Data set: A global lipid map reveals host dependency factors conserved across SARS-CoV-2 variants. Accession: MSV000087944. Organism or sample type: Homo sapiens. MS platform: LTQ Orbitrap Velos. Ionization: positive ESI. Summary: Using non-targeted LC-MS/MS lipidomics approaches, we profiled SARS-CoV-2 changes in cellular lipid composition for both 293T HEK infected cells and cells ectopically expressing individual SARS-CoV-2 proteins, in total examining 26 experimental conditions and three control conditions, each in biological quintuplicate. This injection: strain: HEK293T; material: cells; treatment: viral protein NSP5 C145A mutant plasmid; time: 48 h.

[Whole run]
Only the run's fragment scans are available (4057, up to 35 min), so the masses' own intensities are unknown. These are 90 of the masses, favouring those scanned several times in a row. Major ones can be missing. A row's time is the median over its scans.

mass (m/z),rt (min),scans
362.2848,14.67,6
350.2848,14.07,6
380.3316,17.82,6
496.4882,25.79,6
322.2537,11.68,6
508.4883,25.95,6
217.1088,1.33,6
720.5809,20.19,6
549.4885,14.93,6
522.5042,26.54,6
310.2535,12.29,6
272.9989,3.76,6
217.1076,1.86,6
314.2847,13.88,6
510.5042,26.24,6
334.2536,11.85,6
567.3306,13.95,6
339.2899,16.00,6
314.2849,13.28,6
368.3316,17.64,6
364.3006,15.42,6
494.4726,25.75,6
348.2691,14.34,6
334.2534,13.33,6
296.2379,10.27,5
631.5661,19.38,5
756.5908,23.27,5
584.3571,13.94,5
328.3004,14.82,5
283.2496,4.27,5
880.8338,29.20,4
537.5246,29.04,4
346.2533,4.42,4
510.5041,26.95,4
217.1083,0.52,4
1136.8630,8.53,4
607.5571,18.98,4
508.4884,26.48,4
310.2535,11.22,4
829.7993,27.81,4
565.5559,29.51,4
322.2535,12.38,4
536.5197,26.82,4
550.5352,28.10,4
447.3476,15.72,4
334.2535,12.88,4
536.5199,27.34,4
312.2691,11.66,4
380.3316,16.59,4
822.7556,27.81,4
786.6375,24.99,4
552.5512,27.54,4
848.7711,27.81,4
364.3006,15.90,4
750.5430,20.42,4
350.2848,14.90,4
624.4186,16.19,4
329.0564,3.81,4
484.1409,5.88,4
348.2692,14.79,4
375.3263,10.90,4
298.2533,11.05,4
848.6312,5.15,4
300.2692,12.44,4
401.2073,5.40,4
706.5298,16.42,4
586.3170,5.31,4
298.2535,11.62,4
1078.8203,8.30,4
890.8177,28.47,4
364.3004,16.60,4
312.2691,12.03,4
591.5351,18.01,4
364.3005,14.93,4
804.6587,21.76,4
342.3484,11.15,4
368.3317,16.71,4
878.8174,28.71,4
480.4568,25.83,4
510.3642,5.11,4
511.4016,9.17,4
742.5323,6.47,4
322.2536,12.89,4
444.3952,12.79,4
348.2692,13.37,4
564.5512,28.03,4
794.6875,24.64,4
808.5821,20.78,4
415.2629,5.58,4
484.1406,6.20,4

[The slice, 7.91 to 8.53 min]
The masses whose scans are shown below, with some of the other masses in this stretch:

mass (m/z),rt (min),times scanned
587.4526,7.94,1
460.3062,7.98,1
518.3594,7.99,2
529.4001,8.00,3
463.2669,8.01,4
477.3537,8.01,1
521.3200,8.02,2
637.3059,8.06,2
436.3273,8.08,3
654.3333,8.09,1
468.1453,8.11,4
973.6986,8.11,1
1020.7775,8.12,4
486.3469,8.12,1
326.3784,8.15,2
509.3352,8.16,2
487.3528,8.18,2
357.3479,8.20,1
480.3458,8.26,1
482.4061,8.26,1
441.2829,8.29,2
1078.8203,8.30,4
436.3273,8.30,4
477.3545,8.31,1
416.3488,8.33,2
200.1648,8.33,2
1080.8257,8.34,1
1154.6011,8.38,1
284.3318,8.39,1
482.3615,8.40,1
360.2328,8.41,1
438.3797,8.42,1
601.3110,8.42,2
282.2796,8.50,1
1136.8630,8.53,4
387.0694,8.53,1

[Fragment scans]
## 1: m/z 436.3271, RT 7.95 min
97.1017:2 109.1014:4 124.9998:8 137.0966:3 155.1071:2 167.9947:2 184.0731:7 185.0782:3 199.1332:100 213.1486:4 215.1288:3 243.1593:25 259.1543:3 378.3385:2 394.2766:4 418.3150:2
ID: Formula candidates: C22H46NO7+ 0.87. If C22H46NO7+: fragment formulas: 213.1486 C12H21O3+, 199.1332 C11H19O3+.

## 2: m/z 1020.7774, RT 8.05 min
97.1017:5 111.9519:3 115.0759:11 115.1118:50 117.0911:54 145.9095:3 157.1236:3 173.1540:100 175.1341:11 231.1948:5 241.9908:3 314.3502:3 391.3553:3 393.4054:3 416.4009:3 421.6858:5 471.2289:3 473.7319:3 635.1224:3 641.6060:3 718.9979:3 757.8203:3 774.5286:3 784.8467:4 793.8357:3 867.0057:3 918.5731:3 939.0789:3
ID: Ion formula probably C52H110NO17+. Confidence 0.64.
Candidates for C52H106O17 [M+NH4]+, with the chance of each: CCCCOCC(C)OCC(C)OCC(C)OCC(C)OCC(C)OCC(C)OCC(C)OCC(C)OCC(C)OCC(C)OCC(C)OCC(C)OCC(C)OCC(C)OCC(C)OCC(C)O 48%; not listed 52%
Peak formulas, by exact mass: 175.1341: C9H19O3+; 173.1540: C10H21O2+; 117.0911: C6H13O2+; 115.1118: C7H15O+; 115.0759: C6H11O2+; 97.1017: C7H13+

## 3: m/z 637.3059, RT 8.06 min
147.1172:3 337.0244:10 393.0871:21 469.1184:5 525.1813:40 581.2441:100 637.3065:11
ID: Mass differences fit C4H8 to 581.2441. Formula candidates: C27H50NaO15+ 0.34.

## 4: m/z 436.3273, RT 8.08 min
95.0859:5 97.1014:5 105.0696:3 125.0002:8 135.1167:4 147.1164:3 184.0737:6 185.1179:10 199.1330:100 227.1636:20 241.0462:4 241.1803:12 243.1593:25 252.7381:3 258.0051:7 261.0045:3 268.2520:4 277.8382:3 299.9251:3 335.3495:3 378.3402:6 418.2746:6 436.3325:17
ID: Formula candidates: C22H46NO7+ 0.51. Top candidate: [M+NH4]+ of C22H42O7. If C22H46NO7+: assigned ions: 227.1636 C13H23O3+, 199.1330 C11H19O3+, 185.1179 C10H17O3+, 97.1014 C7H13+, 95.0859 C7H11+.

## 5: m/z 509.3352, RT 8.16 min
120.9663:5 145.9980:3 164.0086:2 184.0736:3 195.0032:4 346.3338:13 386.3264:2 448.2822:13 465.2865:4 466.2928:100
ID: Formula candidates: C24H50N2O7P+ 0.26.

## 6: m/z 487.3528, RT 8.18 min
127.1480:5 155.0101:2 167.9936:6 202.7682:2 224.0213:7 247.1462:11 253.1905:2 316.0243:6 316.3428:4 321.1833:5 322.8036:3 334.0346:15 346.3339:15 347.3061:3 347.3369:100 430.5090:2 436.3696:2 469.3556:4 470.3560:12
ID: Mass differences fit C2H8NO4P to 346.3339. Low-mass fragments fit 127.1480 C9H19+.

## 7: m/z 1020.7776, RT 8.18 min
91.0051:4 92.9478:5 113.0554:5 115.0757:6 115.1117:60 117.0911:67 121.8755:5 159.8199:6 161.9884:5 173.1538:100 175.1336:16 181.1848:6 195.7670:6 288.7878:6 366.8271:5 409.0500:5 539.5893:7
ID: Ion formula probably C52H110NO17+. Confidence 0.64.
Candidates for C52H106O17 [M+NH4]+, with the chance of each: CCCCOCC(C)OCC(C)OCC(C)OCC(C)OCC(C)OCC(C)OCC(C)OCC(C)OCC(C)OCC(C)OCC(C)OCC(C)OCC(C)OCC(C)OCC(C)OCC(C)O 48%; not listed 52%
Peak formulas, by exact mass: 175.1336: C9H19O3+; 173.1538: C10H21O2+; 117.0911: C6H13O2+; 115.1117: C7H15O+; 115.0757: C6H11O2+

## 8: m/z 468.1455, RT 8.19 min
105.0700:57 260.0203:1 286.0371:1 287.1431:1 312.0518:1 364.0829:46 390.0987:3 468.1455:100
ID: Ion formula probably C29H26NOS2+. Confidence 0.60.
Peak formulas, by exact mass: 468.1455: precursor; 390.0987: C23H20NOS2+ loss of C6H6; 364.0829: C21H18NOS2+; 105.0700: C8H9+

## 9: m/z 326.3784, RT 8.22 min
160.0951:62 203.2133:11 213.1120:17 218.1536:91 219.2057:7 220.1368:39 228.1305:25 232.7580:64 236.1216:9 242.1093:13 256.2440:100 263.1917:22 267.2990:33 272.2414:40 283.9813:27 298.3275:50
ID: Ion formula probably C22H48N+. Much of the strong signal is not assigned to this ion.

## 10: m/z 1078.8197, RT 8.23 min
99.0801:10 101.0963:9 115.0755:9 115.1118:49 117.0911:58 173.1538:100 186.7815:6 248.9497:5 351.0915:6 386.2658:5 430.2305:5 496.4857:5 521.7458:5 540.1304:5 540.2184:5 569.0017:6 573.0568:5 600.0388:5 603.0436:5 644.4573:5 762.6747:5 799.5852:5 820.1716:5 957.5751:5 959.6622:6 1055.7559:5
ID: Low-mass fragments fit 173.1538 C10H21O2+, 117.0911 C6H13O2+, 115.1118 C7H15O+, 115.0755 C6H11O2+, 101.0963 C6H13O+.

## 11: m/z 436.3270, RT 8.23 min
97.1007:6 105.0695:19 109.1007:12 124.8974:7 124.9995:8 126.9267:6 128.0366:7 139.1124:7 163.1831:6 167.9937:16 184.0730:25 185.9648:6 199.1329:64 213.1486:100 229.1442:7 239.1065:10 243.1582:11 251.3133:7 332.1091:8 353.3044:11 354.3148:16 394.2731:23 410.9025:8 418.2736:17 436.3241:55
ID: Formula candidates: C22H46NO7+ 0.54. If C22H46NO7+: assigned ions: 229.1442 C12H21O4+, 213.1486 C12H21O3+, 199.1329 C11H19O3+, 139.1124 C9H15O+, 109.1007 C8H13+, 105.0695 C8H9+, 97.1007 C7H13+.

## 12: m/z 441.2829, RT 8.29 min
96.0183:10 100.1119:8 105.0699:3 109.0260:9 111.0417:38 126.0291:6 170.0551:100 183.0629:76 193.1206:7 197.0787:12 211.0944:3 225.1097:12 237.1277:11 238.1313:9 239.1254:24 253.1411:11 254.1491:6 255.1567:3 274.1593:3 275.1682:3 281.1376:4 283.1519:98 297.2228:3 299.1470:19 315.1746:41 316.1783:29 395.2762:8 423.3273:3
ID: Low-mass fragments fit 100.1119 C6H14N+. Formula candidates: C22H42NaO7+ 0.17.

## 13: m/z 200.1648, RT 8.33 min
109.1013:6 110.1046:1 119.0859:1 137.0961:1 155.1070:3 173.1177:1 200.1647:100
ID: The ion is C11H22NO2+. Confidence 0.96.
Peak formulas, by exact mass: 200.1647: precursor; 155.1070: C9H15O2+ loss of C2H7N; 137.0961: C9H13O+; 119.0859: C9H11+; 109.1013: C8H13+ loss of C3H9NO2

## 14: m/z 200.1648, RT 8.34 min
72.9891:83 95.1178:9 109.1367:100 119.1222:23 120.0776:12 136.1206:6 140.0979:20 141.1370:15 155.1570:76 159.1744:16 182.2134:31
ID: Ion formula probably C11H22NO2+. Much of the strong signal is not assigned to this ion.

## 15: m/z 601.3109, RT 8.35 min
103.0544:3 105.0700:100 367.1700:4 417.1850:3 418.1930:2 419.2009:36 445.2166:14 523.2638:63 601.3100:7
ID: Mass differences fit C6H6 to 523.2638. Low-mass fragments fit 105.0700 C8H9+. Formula candidates: C44H41O2+ 0.40.

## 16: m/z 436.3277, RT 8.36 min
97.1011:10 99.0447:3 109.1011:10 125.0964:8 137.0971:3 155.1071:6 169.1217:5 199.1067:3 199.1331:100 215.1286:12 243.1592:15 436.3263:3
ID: Formula candidates: C22H46NO7+ 0.56. Top candidate: [M+NH4]+ of C22H42O7. If C22H46NO7+: peaks explained: 215.1286 C11H19O4+, 199.1331 C11H19O3+, 169.1217 C10H17O2+, 155.1071 C9H15O2+, 125.0964 C8H13O+, 109.1011 C8H13+, 97.1011 C7H13+.

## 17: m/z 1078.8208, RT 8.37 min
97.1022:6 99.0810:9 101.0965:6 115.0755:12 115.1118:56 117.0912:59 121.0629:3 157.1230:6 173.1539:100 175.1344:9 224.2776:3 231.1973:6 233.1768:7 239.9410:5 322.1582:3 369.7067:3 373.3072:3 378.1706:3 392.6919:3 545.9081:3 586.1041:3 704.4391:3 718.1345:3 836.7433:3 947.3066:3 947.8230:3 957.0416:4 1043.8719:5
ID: Low-mass fragments fit 173.1539 C10H21O2+, 157.1230 C9H17O2+, 117.0912 C6H13O2+, 115.1118 C7H15O+, 115.0755 C6H11O2+, 101.0965 C6H13O+, 99.0810 C6H11O+.

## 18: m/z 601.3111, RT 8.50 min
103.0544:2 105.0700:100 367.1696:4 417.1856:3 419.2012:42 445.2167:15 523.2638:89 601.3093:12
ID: Mass differences fit C6H6 to 523.2638. Low-mass fragments fit 105.0700 C8H9+. Formula candidates: C44H41O2+ 0.33.

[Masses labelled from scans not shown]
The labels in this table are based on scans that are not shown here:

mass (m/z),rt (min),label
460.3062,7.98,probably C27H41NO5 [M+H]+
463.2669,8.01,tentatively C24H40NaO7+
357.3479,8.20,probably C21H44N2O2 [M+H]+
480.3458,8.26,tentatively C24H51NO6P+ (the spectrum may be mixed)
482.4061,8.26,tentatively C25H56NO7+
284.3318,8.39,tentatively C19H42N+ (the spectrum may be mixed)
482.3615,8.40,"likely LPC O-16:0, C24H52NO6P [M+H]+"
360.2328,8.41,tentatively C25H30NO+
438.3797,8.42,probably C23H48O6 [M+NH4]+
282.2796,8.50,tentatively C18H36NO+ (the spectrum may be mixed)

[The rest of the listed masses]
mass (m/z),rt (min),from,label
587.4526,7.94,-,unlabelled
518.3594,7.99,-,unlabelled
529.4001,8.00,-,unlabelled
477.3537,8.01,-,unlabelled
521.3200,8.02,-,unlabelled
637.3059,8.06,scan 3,unlabelled
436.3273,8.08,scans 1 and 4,unlabelled
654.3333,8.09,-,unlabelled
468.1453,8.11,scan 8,tentatively C29H26NOS2+
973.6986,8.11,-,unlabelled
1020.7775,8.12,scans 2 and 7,tentatively C52H110NO17+
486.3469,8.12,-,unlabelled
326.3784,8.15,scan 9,tentatively C22H48N+ (the spectrum may be mixed)
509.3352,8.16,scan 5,unlabelled
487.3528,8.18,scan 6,unlabelled
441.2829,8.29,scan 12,unlabelled
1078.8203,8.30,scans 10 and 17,unlabelled
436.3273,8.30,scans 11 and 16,unlabelled
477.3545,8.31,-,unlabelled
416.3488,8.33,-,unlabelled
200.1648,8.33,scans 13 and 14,C11H22NO2+
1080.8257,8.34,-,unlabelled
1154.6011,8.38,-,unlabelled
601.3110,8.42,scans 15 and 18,unlabelled
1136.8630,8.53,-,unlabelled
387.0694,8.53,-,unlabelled